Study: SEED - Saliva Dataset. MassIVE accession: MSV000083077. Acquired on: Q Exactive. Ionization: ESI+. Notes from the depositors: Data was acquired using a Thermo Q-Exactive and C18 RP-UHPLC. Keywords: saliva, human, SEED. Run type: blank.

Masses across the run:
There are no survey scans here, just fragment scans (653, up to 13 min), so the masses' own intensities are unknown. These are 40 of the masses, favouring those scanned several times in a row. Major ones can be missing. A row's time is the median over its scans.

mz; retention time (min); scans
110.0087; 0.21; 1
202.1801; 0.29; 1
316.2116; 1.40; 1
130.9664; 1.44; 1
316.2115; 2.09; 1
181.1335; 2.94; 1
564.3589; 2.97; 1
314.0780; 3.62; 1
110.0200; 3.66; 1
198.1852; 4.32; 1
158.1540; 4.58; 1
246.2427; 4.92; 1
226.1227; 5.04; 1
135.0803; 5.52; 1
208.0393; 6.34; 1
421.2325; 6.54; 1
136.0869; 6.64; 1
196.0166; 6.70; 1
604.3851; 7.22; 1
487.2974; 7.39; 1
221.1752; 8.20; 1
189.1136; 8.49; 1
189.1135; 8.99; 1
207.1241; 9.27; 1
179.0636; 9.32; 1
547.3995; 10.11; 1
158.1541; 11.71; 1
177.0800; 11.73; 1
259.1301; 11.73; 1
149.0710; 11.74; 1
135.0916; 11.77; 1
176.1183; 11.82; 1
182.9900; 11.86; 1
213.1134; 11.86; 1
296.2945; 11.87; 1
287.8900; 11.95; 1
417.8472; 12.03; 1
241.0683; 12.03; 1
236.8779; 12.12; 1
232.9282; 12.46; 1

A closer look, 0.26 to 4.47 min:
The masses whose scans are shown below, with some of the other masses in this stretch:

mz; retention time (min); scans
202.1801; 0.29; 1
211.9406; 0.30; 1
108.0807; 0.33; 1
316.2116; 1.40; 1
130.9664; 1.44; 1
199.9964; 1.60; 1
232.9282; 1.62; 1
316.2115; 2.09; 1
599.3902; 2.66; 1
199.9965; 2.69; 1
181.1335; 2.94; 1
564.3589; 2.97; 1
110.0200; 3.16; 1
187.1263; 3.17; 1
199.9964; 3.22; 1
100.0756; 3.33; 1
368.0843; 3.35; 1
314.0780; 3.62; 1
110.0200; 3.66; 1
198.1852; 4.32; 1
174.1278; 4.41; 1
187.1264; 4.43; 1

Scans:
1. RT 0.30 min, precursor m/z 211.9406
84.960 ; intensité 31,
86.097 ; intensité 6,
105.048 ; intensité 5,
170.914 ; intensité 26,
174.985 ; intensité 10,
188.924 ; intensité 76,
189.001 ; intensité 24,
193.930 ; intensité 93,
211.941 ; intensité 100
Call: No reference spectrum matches. Formula: undetermined. Precursor loses H2O to 193.930.

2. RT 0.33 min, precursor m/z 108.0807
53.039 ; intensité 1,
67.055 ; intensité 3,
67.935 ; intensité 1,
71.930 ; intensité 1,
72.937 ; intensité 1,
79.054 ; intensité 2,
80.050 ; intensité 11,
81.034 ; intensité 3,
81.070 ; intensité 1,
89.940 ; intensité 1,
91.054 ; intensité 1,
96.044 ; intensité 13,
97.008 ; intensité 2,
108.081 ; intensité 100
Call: Tentative composition C7H10N+.

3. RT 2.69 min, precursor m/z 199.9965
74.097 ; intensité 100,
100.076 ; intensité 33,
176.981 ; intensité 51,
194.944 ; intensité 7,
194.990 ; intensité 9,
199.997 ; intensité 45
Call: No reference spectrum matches. Formula: undetermined.

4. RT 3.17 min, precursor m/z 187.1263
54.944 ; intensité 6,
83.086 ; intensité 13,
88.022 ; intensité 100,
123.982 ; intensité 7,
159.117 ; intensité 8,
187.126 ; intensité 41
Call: Ion C9H19N2S+, likely [M+H]+ of C9H18N2S; structure open.
Chance of each structure for C9H18N2S [M+H]+:
- 3-butyl-2,3,6,7-tetrahydro-1,4-thiazepin-5-amine, CCCCC1CSCCC(N)=N1, p=0.06
- N-ethyl-4-propan-2-yl-1,3-thiazinan-2-imine, CCN=C1NC(C(C)C)CCS1, p=0.05
- CSCC(N)=NC1CCCCC1 (in silico), p=0.03
- none of these, p=0.86
Annotated peaks:
- m/z 83.086 C6H11+
- m/z 88.022 C3H6NS+
- m/z 187.126 precursor

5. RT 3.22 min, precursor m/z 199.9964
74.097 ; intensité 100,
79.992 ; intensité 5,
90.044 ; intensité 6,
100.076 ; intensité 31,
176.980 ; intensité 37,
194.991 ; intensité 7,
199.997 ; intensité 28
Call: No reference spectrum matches. Formula: undetermined.

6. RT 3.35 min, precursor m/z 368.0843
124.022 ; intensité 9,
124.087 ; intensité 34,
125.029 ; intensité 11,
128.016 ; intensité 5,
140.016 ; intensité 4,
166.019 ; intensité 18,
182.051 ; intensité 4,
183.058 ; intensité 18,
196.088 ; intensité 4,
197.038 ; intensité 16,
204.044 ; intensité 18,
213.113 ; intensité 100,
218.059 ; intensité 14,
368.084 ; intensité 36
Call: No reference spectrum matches. Formula candidates: C14H18N5O3S2+ 0.37. Fragments with one fitting formula: 124.087 C6H10N3+.

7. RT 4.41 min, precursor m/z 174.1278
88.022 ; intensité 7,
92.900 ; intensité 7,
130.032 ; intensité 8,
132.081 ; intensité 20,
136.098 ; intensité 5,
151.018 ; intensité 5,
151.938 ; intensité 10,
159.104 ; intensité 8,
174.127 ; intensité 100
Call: Ion C12H16N+, likely [M+H]+ of C12H15N; structure open.

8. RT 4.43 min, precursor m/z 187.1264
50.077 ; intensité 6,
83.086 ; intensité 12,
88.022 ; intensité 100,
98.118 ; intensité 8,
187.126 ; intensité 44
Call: Ion C9H19N2S+, likely [M+H]+ of C9H18N2S; structure open.
Chance of each structure for C9H18N2S [M+H]+:
- 3-(2-methylpropyl)-2,3,6,7-tetrahydro-1,4-thiazepin-5-amine, CC(C)CC1CSCCC(N)=N1, p=0.05
- N-ethyl-4-propan-2-yl-1,3-thiazinan-2-imine, CCN=C1NC(C(C)C)CCS1, p=0.04
- CSCC(N)=NC1CCCCC1 (in silico), p=0.03
- none of these, p=0.88
Annotated peaks:
- m/z 83.086 C6H11+
- m/z 88.022 C3H6NS+
- m/z 187.126 precursor

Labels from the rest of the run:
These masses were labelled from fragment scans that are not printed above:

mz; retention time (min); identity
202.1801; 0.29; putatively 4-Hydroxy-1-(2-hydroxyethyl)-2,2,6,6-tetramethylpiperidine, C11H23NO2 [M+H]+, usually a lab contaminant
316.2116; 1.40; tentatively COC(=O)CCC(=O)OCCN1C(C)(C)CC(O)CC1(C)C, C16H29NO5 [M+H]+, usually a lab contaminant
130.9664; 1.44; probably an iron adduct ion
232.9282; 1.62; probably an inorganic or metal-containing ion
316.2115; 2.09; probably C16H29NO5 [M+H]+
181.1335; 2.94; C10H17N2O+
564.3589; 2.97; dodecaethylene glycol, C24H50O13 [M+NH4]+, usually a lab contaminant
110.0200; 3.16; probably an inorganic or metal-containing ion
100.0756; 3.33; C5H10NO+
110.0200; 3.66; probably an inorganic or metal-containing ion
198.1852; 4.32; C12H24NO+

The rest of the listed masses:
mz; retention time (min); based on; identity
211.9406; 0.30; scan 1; no label
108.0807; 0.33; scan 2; tentatively C7H10N+
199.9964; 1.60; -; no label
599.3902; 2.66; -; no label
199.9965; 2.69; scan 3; no label
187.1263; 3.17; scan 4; probably C9H18N2S [M+H]+
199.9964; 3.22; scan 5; no label
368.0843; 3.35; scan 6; no label
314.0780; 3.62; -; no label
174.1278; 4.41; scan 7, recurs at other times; probably C12H15N [M+H]+ (perhaps background, or a peak's tail)
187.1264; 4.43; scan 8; probably C9H18N2S [M+H]+